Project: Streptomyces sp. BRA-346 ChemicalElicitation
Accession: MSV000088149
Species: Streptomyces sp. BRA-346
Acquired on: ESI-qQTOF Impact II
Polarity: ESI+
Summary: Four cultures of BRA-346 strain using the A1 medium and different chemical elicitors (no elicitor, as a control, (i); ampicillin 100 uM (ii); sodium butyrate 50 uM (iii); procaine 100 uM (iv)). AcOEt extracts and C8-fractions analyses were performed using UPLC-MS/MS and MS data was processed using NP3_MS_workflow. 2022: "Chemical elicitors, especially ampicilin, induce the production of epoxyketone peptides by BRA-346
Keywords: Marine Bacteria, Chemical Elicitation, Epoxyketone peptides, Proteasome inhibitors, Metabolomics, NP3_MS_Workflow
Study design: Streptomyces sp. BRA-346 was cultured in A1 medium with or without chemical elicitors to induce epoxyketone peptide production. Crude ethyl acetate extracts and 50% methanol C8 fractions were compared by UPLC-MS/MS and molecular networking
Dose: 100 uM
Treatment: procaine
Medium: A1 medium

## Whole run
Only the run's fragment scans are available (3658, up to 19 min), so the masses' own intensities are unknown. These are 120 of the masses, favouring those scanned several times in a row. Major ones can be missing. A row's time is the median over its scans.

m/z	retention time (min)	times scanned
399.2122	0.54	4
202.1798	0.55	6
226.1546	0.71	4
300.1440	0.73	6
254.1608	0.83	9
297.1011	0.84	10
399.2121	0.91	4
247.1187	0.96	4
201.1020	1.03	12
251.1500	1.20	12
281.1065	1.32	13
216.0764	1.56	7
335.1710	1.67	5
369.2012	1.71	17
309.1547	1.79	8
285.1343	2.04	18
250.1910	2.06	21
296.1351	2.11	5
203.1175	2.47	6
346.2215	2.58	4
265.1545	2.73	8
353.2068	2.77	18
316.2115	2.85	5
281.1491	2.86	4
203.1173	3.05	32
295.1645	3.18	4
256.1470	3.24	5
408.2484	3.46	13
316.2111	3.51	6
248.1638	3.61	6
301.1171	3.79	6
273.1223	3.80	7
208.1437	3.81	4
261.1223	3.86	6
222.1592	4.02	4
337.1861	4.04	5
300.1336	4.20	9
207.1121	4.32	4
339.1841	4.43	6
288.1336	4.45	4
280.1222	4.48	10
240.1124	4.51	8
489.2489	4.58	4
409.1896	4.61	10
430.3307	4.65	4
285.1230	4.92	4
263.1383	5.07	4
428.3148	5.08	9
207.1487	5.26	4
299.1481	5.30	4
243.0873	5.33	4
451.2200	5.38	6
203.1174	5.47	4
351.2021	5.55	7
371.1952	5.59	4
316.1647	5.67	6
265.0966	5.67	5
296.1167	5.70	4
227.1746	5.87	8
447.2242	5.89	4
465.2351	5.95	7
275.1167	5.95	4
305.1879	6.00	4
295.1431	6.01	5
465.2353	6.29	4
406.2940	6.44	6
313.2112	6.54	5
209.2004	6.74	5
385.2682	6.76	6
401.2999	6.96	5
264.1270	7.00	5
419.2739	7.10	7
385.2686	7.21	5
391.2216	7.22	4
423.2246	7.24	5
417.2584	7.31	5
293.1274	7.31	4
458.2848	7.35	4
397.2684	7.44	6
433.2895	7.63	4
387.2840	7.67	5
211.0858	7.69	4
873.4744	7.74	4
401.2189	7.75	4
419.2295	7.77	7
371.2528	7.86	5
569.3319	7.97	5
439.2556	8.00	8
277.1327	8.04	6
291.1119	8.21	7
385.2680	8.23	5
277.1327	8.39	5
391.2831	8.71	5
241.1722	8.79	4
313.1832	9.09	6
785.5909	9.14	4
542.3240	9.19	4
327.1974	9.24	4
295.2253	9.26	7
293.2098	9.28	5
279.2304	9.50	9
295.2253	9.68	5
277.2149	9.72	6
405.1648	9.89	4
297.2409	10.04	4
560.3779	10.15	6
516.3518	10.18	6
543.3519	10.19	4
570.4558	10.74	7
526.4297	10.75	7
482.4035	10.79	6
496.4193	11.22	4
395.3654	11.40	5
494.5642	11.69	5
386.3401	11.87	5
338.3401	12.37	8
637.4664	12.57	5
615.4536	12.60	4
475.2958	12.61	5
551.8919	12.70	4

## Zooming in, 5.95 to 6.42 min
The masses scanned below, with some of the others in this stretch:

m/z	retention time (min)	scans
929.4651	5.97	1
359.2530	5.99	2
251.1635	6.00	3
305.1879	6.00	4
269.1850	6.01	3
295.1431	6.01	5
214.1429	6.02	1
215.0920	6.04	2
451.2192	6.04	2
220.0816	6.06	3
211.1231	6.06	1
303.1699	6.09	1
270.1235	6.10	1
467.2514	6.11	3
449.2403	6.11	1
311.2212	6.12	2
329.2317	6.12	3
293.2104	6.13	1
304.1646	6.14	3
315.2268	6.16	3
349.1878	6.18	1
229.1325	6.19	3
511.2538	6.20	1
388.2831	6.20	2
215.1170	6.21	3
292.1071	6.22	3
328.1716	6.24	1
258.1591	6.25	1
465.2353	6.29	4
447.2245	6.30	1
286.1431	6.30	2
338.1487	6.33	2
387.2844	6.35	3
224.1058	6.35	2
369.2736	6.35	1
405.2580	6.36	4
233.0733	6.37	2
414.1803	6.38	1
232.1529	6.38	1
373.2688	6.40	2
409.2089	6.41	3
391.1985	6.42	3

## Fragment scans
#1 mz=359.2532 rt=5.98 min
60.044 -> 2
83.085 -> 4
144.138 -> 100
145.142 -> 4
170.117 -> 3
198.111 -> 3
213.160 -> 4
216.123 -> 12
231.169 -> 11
Candidate ion formulas, none certain: C18H35N2O5+, score 0.90. Top candidate: [M+H]+ of C18H34N2O5. Under C18H35N2O5+: fragments: 231.169 C11H23N2O3+, 216.123 C10H18NO4+, 144.138 C8H18NO+, 83.085 C6H11+.

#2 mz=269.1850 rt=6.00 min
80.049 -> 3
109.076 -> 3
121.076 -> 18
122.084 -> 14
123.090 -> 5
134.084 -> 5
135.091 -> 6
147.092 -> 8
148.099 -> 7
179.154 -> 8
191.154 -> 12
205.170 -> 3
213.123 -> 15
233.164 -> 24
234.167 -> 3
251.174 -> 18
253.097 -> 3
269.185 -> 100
Likely formula C14H24N2O3 ([M+H]+, ion C14H25N2O3+). (p = 0.96). Likely class: Diazines.
Assigned peaks: m/z 269.185 C14H25N2O3+ precursor | m/z 251.174 C14H23N2O2+ | m/z 233.164 C14H21N2O+ | m/z 213.123 C10H17N2O3+ | m/z 205.170 C13H21N2+ | m/z 191.154 C12H19N2+ | m/z 179.154 C11H19N2+ | m/z 148.099 C9H12N2+• | m/z 147.092 C9H11N2+ | m/z 135.091 C8H11N2+ | m/z 134.084 C8H10N2+• | m/z 123.090 C7H11N2+ | m/z 122.084 C7H10N2+• | m/z 121.076 C7H9N2+ | m/z 109.076 C6H9N2+ | m/z 80.049 C5H6N+

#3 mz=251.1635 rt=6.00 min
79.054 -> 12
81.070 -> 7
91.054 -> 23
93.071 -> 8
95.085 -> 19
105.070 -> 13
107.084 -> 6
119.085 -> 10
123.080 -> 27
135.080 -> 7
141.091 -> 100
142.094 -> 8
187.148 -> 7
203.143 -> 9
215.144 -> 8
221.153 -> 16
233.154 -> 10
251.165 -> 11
The ion is C15H23O3+. (p = 1.00).
Assigned peaks: m/z 251.165 C15H23O3+ precursor | m/z 233.154 C15H21O2+ | m/z 221.153 C14H21O2+ | m/z 215.144 C15H19O+ | m/z 203.143 C14H19O+ | m/z 187.148 C14H19+ | m/z 141.091 C8H13O2+ | m/z 135.080 C9H11O+ | m/z 123.080 C8H11O+ | m/z 119.085 C9H11+ | m/z 105.070 C8H9+ | m/z 95.085 C7H11+ | m/z 93.071 C7H9+ | m/z 91.054 C7H7+ | m/z 81.070 C6H9+ | m/z 79.054 C6H7+

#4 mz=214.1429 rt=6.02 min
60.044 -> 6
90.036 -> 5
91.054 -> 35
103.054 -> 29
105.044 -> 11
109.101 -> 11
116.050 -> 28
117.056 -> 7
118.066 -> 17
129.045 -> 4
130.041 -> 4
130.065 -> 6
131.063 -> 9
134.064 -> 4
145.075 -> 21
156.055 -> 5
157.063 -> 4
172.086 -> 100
Tentative composition C11H20NO3+. Much of the strong signal is not assigned to this ion.

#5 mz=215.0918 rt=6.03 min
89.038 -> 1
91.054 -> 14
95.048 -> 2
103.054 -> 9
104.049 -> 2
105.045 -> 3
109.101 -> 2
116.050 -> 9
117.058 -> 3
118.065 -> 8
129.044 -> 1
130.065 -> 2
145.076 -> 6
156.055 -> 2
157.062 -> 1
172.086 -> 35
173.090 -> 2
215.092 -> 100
Tentative composition C11H11N4O+. (p = 0.59).
Assigned peaks: m/z 215.092 C11H11N4O+ precursor | m/z 172.086 C10H10N3+ | m/z 156.055 C9H6N3+ | m/z 145.076 C9H9N2+ | m/z 130.065 C9H8N+ | m/z 118.065 C8H8N+ | m/z 116.050 C8H6N+ | m/z 105.045 C6H5N2+ | m/z 104.049 C7H6N+ | m/z 103.054 C8H7+ | m/z 95.048 C6H7O+ | m/z 91.054 C7H7+

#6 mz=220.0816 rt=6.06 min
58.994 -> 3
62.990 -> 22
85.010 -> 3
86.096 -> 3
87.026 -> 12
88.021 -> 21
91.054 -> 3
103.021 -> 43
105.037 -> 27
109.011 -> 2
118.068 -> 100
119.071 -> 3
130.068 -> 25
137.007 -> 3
Candidate ion formulas, none certain: C9H18NOS2+, score 0.72. Top candidate: [M+H]+ of C9H17NOS2. Under C9H18NOS2+: peaks explained: 130.068 C6H12NS+, 118.068 C5H12NS+, 105.037 C4H9OS+, 103.021 C4H7OS+, 88.021 C3H6NS+, 87.026 C4H7S+, 62.990 CH3OS+.

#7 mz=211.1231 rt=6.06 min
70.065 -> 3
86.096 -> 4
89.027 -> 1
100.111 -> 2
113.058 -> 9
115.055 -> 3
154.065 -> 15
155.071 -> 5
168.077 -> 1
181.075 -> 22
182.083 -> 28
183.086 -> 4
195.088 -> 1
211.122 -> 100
[M+H]+ of C14H14N2; best candidate, uncertain: 1-propyl-9H-pyrido[3,4-b]indole, CCCc1nccc2c1[nH]c1ccccc12. (p = 0.65).
Assigned peaks: m/z 211.122 C14H15N2+ precursor | m/z 182.083 C12H10N2+• | m/z 181.075 C12H9N2+ | m/z 154.065 C11H8N+ | m/z 70.065 C4H8N+
Ranked candidates for C14H14N2 [M+H]+: 1-propyl-9H-pyrido[3,4-b]indole, CCCc1nccc2c1[nH]c1ccccc12 (65%) | something else (35%)

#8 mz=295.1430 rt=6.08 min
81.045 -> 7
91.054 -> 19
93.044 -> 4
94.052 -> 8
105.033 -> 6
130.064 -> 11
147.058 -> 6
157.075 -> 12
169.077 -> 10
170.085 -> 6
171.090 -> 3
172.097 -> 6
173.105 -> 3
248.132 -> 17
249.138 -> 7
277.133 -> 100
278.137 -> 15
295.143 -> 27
Likely formula C18H18N2O2 ([M+H]+, ion C18H19N2O2+). (p = 0.96).
Assigned peaks: m/z 295.143 C18H19N2O2+ precursor | m/z 277.133 C18H17N2O+ | m/z 249.138 C17H17N2+ | m/z 248.132 C17H16N2+• | m/z 157.075 C10H9N2+ | m/z 130.064 C9H8N+ | m/z 105.033 C7H5O+ | m/z 93.044 C5H5N2+ | m/z 91.054 C7H7+ | m/z 81.045 C4H5N2+

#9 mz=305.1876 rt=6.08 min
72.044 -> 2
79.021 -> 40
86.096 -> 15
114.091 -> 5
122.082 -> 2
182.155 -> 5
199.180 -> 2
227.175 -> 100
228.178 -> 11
Candidate ion formulas, none certain: C14H29N2O3S+, score 0.39. Low-mass fragments fit 86.096 C5H12N+. Often a marker: 86.096 (leucine or isoleucine immonium); isomers are possible.

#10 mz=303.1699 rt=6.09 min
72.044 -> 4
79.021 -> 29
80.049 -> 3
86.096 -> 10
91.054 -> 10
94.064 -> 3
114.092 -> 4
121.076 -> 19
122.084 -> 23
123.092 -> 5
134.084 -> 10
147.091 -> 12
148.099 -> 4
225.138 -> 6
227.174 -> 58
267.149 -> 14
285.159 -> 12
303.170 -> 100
Precursor loses H2O to 285.159, 2 H2O to 267.149. Low-mass fragments fit 123.092 C7H11N2+, 94.064 C6H8N+, 91.054 C7H7+, 86.096 C5H12N+, 72.044 C3H6NO+. Often a marker: 91.054 (benzyl or tropylium), 86.096 (leucine or isoleucine immonium); isomers are possible.

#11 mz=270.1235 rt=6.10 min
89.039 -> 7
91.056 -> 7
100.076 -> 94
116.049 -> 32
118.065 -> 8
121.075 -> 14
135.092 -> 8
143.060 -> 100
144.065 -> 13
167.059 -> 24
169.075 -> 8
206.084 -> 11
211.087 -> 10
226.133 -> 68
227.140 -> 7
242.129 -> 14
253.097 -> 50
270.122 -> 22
The ion is C15H16N3O2+. (p = 0.98).
Assigned peaks: m/z 270.122 C15H16N3O2+ precursor | m/z 253.097 C15H13N2O2+ | m/z 242.129 C14H16N3O+ | m/z 226.133 C14H16N3+ | m/z 211.087 C13H11N2O+ | m/z 206.084 C14H10N2+• | m/z 169.075 C11H9N2+ | m/z 167.059 C11H7N2+ | m/z 143.060 C9H7N2+ | m/z 135.092 C8H11N2+ | m/z 121.075 C7H9N2+ | m/z 118.065 C8H8N+ | m/z 116.049 C8H6N+ | m/z 100.076 C5H10NO+ | m/z 89.039 C7H5+

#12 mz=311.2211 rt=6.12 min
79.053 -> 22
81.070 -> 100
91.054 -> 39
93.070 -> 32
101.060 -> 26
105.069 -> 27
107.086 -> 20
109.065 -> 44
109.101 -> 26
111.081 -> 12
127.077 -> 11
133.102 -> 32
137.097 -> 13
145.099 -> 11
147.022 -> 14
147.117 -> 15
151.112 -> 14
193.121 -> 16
The ion is C18H31O4+. (p = 0.98).
Assigned peaks: m/z 193.121 C12H17O2+ | m/z 151.112 C10H15O+ | m/z 147.117 C11H15+ | m/z 133.102 C10H13+ | m/z 111.081 C7H11O+ | m/z 109.101 C8H13+ | m/z 109.065 C7H9O+ | m/z 107.086 C8H11+ | m/z 105.069 C8H9+ | m/z 101.060 C5H9O2+ | m/z 93.070 C7H9+ | m/z 91.054 C7H7+ | m/z 81.070 C6H9+ | m/z 79.053 C6H7+

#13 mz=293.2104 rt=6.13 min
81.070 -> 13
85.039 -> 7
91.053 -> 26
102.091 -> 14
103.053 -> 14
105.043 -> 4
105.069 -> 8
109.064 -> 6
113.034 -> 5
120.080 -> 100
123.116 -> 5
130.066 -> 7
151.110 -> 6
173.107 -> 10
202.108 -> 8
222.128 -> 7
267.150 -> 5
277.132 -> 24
Low-mass fragments fit 105.069 C8H9+, 103.053 C8H7+, 91.053 C7H7+, 85.039 C3H5N2O+, 81.070 C6H9+. Often a marker: 91.053 (benzyl or tropylium); isomers are possible.

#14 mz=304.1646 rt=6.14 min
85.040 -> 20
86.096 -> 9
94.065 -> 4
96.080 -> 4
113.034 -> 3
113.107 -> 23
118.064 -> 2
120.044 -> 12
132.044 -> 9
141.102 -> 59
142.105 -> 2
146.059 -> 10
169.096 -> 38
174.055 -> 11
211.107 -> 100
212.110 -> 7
Likely formula C16H21N3O3 ([M+H]+, ion C16H22N3O3+). (p = 0.97). Likely class: Carboxylic acids and derivatives.
Assigned peaks: m/z 211.107 C10H15N2O3+ | m/z 174.055 C10H8NO2+ | m/z 169.096 C8H13N2O2+ | m/z 146.059 C9H8NO+ | m/z 141.102 C7H13N2O+ | m/z 132.044 C8H6NO+ | m/z 120.044 C7H6NO+ | m/z 113.107 C6H13N2+ | m/z 94.065 C6H8N+ | m/z 86.096 C5H12N+ | m/z 85.040 C3H5N2O+
Ranked candidates for C16H21N3O3 [M+H]+: CC(C)CC1NC(=O)C(CC(=O)Nc2ccccc2)NC1=O (in silico) (16%) | something else (84%)

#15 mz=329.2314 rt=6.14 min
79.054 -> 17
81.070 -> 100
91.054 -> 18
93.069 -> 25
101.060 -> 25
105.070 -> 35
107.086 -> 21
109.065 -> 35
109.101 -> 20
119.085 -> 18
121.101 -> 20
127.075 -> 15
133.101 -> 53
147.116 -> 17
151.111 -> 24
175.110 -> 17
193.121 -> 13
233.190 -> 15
The ion is C18H33O5+. This ion alone may not settle the call. (p = 0.96).
Assigned peaks: m/z 233.190 C16H25O+ | m/z 175.110 C12H15O+ | m/z 151.111 C10H15O+ | m/z 147.116 C11H15+ | m/z 133.101 C10H13+ | m/z 127.075 C7H11O2+ | m/z 121.101 C9H13+ | m/z 119.085 C9H11+ | m/z 109.101 C8H13+ | m/z 109.065 C7H9O+ | m/z 107.086 C8H11+ | m/z 105.070 C8H9+ | m/z 101.060 C5H9O2+ | m/z 93.069 C7H9+ | m/z 91.054 C7H7+ | m/z 81.070 C6H9+ | m/z 79.054 C6H7+

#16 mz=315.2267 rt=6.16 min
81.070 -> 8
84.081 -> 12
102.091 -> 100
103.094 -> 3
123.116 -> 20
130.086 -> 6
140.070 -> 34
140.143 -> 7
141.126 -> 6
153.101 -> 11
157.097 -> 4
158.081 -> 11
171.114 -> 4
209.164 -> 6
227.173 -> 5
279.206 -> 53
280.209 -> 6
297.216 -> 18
Likely formula C16H30N2O4 ([M+H]+, ion C16H31N2O4+). (p = 0.98). Likely class: Carboxylic acids and derivatives.
Assigned peaks: m/z 297.216 C16H29N2O3+ | m/z 279.206 C16H27N2O2+ | m/z 227.173 C12H23N2O2+ | m/z 209.164 C12H21N2O+ | m/z 158.081 C7H12NO3+ | m/z 157.097 C7H13N2O2+ | m/z 153.101 C8H13N2O+ | m/z 141.126 C9H17O+ | m/z 140.143 C9H18N+ | m/z 140.070 C7H10NO2+ | m/z 130.086 C6H12NO2+ | m/z 123.116 C9H15+ | m/z 102.091 C5H12NO+ | m/z 84.081 C5H10N+ | m/z 81.070 C6H9+

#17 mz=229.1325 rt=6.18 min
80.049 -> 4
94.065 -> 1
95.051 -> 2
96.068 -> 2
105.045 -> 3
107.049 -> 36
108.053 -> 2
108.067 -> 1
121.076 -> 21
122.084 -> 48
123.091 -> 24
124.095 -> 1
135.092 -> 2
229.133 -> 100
Likely formula C14H16N2O ([M+H]+, ion C14H17N2O+). (p = 0.99).
Assigned peaks: m/z 229.133 C14H17N2O+ precursor | m/z 135.092 C8H11N2+ | m/z 123.091 C7H11N2+ | m/z 122.084 C7H10N2+• | m/z 121.076 C7H9N2+ | m/z 107.049 C7H7O+ | m/z 105.045 C6H5N2+ | m/z 80.049 C5H6N+

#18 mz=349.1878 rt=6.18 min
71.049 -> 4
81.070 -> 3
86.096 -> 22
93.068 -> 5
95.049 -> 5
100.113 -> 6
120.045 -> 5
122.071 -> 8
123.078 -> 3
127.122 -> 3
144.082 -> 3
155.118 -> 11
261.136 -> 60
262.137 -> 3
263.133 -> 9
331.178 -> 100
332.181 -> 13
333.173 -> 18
Tentative composition C20H26N2NaO2+. (p = 0.51).
Assigned peaks: m/z 331.178 C20H24N2NaO+ | m/z 261.136 C16H18N2Na+ | m/z 155.118 C8H15N2O+ | m/z 120.045 C7H6NO+ | m/z 95.049 C6H7O+ | m/z 86.096 C5H12N+

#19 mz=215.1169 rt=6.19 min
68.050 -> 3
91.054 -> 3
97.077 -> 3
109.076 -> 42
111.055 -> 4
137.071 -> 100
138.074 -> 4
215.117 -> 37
[M+H]+ of C13H14N2O; best candidate, uncertain: Butrepyrazinone, Cc1nc(Cc2ccccc2)c(=O)[nH]c1C. (p = 0.54). Likely class: Diazines.
Assigned peaks: m/z 215.117 C13H15N2O+ precursor | m/z 137.071 C7H9N2O+ | m/z 111.055 C5H7N2O+ | m/z 109.076 C6H9N2+
Ranked candidates for C13H14N2O [M+H]+: Butrepyrazinone, Cc1nc(Cc2ccccc2)c(=O)[nH]c1C (54%) | something else (46%)

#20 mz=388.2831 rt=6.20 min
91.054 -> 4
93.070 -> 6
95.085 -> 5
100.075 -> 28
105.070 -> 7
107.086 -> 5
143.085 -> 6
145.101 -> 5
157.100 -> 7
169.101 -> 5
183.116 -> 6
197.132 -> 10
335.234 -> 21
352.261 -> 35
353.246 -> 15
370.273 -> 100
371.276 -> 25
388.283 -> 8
The ion is C24H38NO3+. (p = 1.00). Likely class: Steroids and steroid derivatives.
Assigned peaks: m/z 388.283 C24H38NO3+ precursor | m/z 370.273 C24H36NO2+ | m/z 353.246 C24H33O2+ | m/z 352.261 C24H34NO+ | m/z 335.234 C24H31O+ | m/z 197.132 C15H17+ | m/z 183.116 C14H15+ | m/z 169.101 C13H13+ | m/z 157.100 C12H13+ | m/z 145.101 C11H13+ | m/z 143.085 C11H11+ | m/z 107.086 C8H11+ | m/z 105.070 C8H9+ | m/z 100.075 C5H10NO+ | m/z 95.085 C7H11+ | m/z 93.070 C7H9+ | m/z 91.054 C7H7+

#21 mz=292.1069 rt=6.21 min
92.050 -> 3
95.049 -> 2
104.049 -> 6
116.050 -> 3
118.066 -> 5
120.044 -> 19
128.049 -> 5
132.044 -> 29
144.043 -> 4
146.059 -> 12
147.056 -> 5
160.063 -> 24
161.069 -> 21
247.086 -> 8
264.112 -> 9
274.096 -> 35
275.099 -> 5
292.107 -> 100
Likely formula C17H13N3O2 ([M+H]+, ion C17H14N3O2+). (p = 0.99). Likely class: Diazanaphthalenes.
Assigned peaks: m/z 292.107 C17H14N3O2+ precursor | m/z 274.096 C17H12N3O+ | m/z 264.112 C16H14N3O+ | m/z 247.086 C16H11N2O+ | m/z 161.069 C9H9N2O+ | m/z 160.063 C9H8N2O+• | m/z 147.056 C8H7N2O+ | m/z 146.059 C9H8NO+ | m/z 144.043 C9H6NO+ | m/z 132.044 C8H6NO+ | m/z 128.049 C9H6N+ | m/z 120.044 C7H6NO+ | m/z 118.066 C8H8N+ | m/z 116.050 C8H6N+ | m/z 104.049 C7H6N+ | m/z 95.049 C6H7O+ | m/z 92.050 C6H6N+
Ranked candidates for C17H13N3O2 [M+H]+: O=C1Nc2ccccc2C1Cc1nc2ccccc2c(=O)[nH]1 (in silico) (13%) | O=c1c2ccccc2nc2n1C1Nc3ccccc3C1(O)C2 (8%) | something else (79%)

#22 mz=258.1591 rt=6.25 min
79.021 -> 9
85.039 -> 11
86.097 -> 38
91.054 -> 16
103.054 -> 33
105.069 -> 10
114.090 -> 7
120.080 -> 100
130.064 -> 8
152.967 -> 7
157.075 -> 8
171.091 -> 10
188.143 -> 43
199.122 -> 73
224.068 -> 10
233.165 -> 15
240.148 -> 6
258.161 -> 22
Likely formula C15H19N3O ([M+H]+, ion C15H20N3O+). (p = 0.83).
Assigned peaks: m/z 258.161 C15H20N3O+ precursor | m/z 240.148 C15H18N3+ | m/z 199.122 C13H15N2+ | m/z 188.143 C13H18N+ | m/z 171.091 C11H11N2+ | m/z 157.075 C10H9N2+ | m/z 130.064 C9H8N+ | m/z 120.080 C8H10N+ | m/z 114.090 C6H12NO+ | m/z 105.069 C8H9+ | m/z 103.054 C8H7+ | m/z 91.054 C7H7+ | m/z 86.097 C5H12N+ | m/z 85.039 C3H5N2O+

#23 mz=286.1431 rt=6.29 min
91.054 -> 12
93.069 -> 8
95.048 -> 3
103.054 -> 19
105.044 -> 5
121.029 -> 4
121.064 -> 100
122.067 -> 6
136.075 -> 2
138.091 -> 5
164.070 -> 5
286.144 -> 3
The ion is C17H20NO3+. (p = 1.00).
Assigned peaks: m/z 286.144 C17H20NO3+ precursor | m/z 164.070 C9H10NO2+ | m/z 138.091 C8H12NO+ | m/z 121.064 C8H9O+ | m/z 103.054 C8H7+ | m/z 93.069 C7H9+ | m/z 91.054 C7H7+

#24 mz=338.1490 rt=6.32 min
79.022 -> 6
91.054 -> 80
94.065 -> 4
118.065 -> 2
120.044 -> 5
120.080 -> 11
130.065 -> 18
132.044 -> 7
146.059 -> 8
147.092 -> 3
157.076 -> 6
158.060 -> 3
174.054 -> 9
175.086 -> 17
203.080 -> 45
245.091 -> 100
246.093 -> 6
Likely formula C19H19N3O3 ([M+H]+, ion C19H20N3O3+). (p = 0.93).
Assigned peaks: m/z 245.091 C13H13N2O3+ | m/z 203.080 C11H11N2O2+ | m/z 175.086 C10H11N2O+ | m/z 174.054 C10H8NO2+ | m/z 157.076 C10H9N2+ | m/z 146.059 C9H8NO+ | m/z 132.044 C8H6NO+ | m/z 130.065 C9H8N+ | m/z 120.080 C8H10N+ | m/z 120.044 C7H6NO+ | m/z 91.054 C7H7+

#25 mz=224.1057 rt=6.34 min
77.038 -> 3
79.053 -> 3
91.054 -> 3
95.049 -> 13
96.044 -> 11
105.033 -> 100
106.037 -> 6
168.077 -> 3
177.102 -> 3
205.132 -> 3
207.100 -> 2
The ion is C15H14NO+. (p = 1.00).
Assigned peaks: m/z 105.033 C7H5O+ | m/z 96.044 C5H6NO+ | m/z 95.049 C6H7O+

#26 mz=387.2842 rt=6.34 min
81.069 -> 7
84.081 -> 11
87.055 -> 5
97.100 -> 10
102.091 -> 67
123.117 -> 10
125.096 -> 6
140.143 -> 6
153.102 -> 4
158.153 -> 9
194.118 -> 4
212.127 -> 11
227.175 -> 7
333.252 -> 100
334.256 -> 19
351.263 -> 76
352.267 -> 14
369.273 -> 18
Likely formula C20H38N2O5 ([M+H]+, ion C20H39N2O5+). (p = 0.93). Likely class: Carboxylic acids and derivatives.
Assigned peaks: m/z 369.273 C20H37N2O4+ | m/z 351.263 C20H35N2O3+ | m/z 333.252 C20H33N2O2+ | m/z 227.175 C12H23N2O2+ | m/z 212.127 C11H18NO3+ | m/z 194.118 C11H16NO2+ | m/z 158.153 C9H20NO+ | m/z 153.102 C8H13N2O+ | m/z 140.143 C9H18N+ | m/z 125.096 C8H13O+ | m/z 123.117 C9H15+ | m/z 102.091 C5H12NO+ | m/z 97.100 C7H13+ | m/z 87.055 C3H7N2O+ | m/z 84.081 C5H10N+ | m/z 81.069 C6H9+

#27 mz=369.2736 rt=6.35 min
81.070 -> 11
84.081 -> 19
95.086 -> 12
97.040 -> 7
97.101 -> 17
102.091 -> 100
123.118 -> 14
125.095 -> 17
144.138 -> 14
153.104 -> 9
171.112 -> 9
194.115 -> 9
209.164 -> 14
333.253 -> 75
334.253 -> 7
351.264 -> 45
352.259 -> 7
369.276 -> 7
The ion is C20H37N2O4+. (p = 0.98). Likely class: Carboxylic acids and derivatives.
Assigned peaks: m/z 369.276 C20H37N2O4+ precursor | m/z 351.264 C20H35N2O3+ | m/z 333.253 C20H33N2O2+ | m/z 209.164 C12H21N2O+ | m/z 171.112 C8H15N2O2+ | m/z 144.138 C8H18NO+ | m/z 125.095 C8H13O+ | m/z 102.091 C5H12NO+ | m/z 97.101 C7H13+ | m/z 97.040 C4H5N2O+ | m/z 95.086 C7H11+ | m/z 84.081 C5H10N+ | m/z 81.070 C6H9+

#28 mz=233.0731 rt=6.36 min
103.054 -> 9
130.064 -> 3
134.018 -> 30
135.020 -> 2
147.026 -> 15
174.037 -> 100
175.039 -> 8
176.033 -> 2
Likely formula C12H12N2OS ([M+H]+, ion C12H13N2OS+). (p = 0.98).
Assigned peaks: m/z 174.037 C10H8NS+ | m/z 147.026 C9H7S+ | m/z 134.018 C8H6S+• | m/z 103.054 C8H7+
Ranked candidates for C12H12N2OS [M+H]+: CC(=O)NCc1ncc(-c2ccccc2)s1 (in silico) (16%) | something else (84%)

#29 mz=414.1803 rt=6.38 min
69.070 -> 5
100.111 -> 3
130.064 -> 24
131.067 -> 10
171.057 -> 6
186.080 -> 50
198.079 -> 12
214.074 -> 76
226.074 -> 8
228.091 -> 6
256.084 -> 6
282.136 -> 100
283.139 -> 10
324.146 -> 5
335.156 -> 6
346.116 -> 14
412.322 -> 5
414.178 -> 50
Precursor loses C5H8 to 346.116. Low-mass fragments fit 130.064 C9H8N+. Often a marker: 130.064 (indole methylene); isomers are possible.

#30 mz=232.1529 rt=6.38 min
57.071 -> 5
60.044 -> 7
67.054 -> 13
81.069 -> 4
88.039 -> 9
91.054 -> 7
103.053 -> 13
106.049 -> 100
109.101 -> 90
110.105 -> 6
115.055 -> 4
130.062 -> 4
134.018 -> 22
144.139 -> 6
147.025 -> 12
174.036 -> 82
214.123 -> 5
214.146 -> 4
The ion is C11H22NO4+. (p = 1.00).
Assigned peaks: m/z 144.139 C8H18NO+ | m/z 109.101 C8H13+ | m/z 106.049 C3H8NO3+ | m/z 103.053 C8H7+ | m/z 91.054 C7H7+ | m/z 88.039 C3H6NO2+ | m/z 81.069 C6H9+ | m/z 67.054 C5H7+ | m/z 60.044 C2H6NO+ | m/z 57.071 C4H9+

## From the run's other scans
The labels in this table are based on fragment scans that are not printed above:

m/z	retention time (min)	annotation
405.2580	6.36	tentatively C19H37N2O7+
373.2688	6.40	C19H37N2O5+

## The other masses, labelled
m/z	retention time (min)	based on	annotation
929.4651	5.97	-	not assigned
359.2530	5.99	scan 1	not assigned
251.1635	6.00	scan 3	C15H23O3+
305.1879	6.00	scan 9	not assigned
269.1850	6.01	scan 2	probably C14H24N2O3 [M+H]+
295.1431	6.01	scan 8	probably C18H18N2O2 [M+H]+
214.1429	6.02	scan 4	tentatively C11H20NO3+ (the spectrum may be mixed)
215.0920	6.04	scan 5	tentatively C11H11N4O+
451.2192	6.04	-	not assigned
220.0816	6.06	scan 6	not assigned
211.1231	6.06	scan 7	tentatively 1-propyl-9H-pyrido[3,4-b]indole, C14H14N2 [M+H]+
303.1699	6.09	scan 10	not assigned
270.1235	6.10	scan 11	C15H16N3O2+
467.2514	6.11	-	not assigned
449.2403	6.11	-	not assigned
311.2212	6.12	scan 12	C18H31O4+
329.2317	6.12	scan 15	probably C18H33O5+
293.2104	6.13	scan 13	not assigned
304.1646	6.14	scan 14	probably C16H21N3O3 [M+H]+
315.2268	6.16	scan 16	probably C16H30N2O4 [M+H]+
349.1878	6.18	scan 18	tentatively C20H26N2NaO2+
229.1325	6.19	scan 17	probably C14H16N2O [M+H]+
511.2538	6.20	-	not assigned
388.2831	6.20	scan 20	C24H38NO3+
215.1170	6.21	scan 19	tentatively Butrepyrazinone, C13H14N2O [M+H]+
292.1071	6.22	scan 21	probably C17H13N3O2 [M+H]+
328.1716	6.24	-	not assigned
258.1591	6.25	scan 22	probably C15H19N3O [M+H]+
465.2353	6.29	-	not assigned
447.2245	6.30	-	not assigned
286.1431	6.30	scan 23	C17H20NO3+
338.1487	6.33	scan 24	probably C19H19N3O3 [M+H]+
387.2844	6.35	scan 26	probably C20H38N2O5 [M+H]+
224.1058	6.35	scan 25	C15H14NO+
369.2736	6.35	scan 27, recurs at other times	C20H37N2O4+ (perhaps background, or a peak's tail)
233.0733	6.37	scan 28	probably C12H12N2OS [M+H]+
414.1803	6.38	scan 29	not assigned
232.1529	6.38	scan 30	C11H22NO4+
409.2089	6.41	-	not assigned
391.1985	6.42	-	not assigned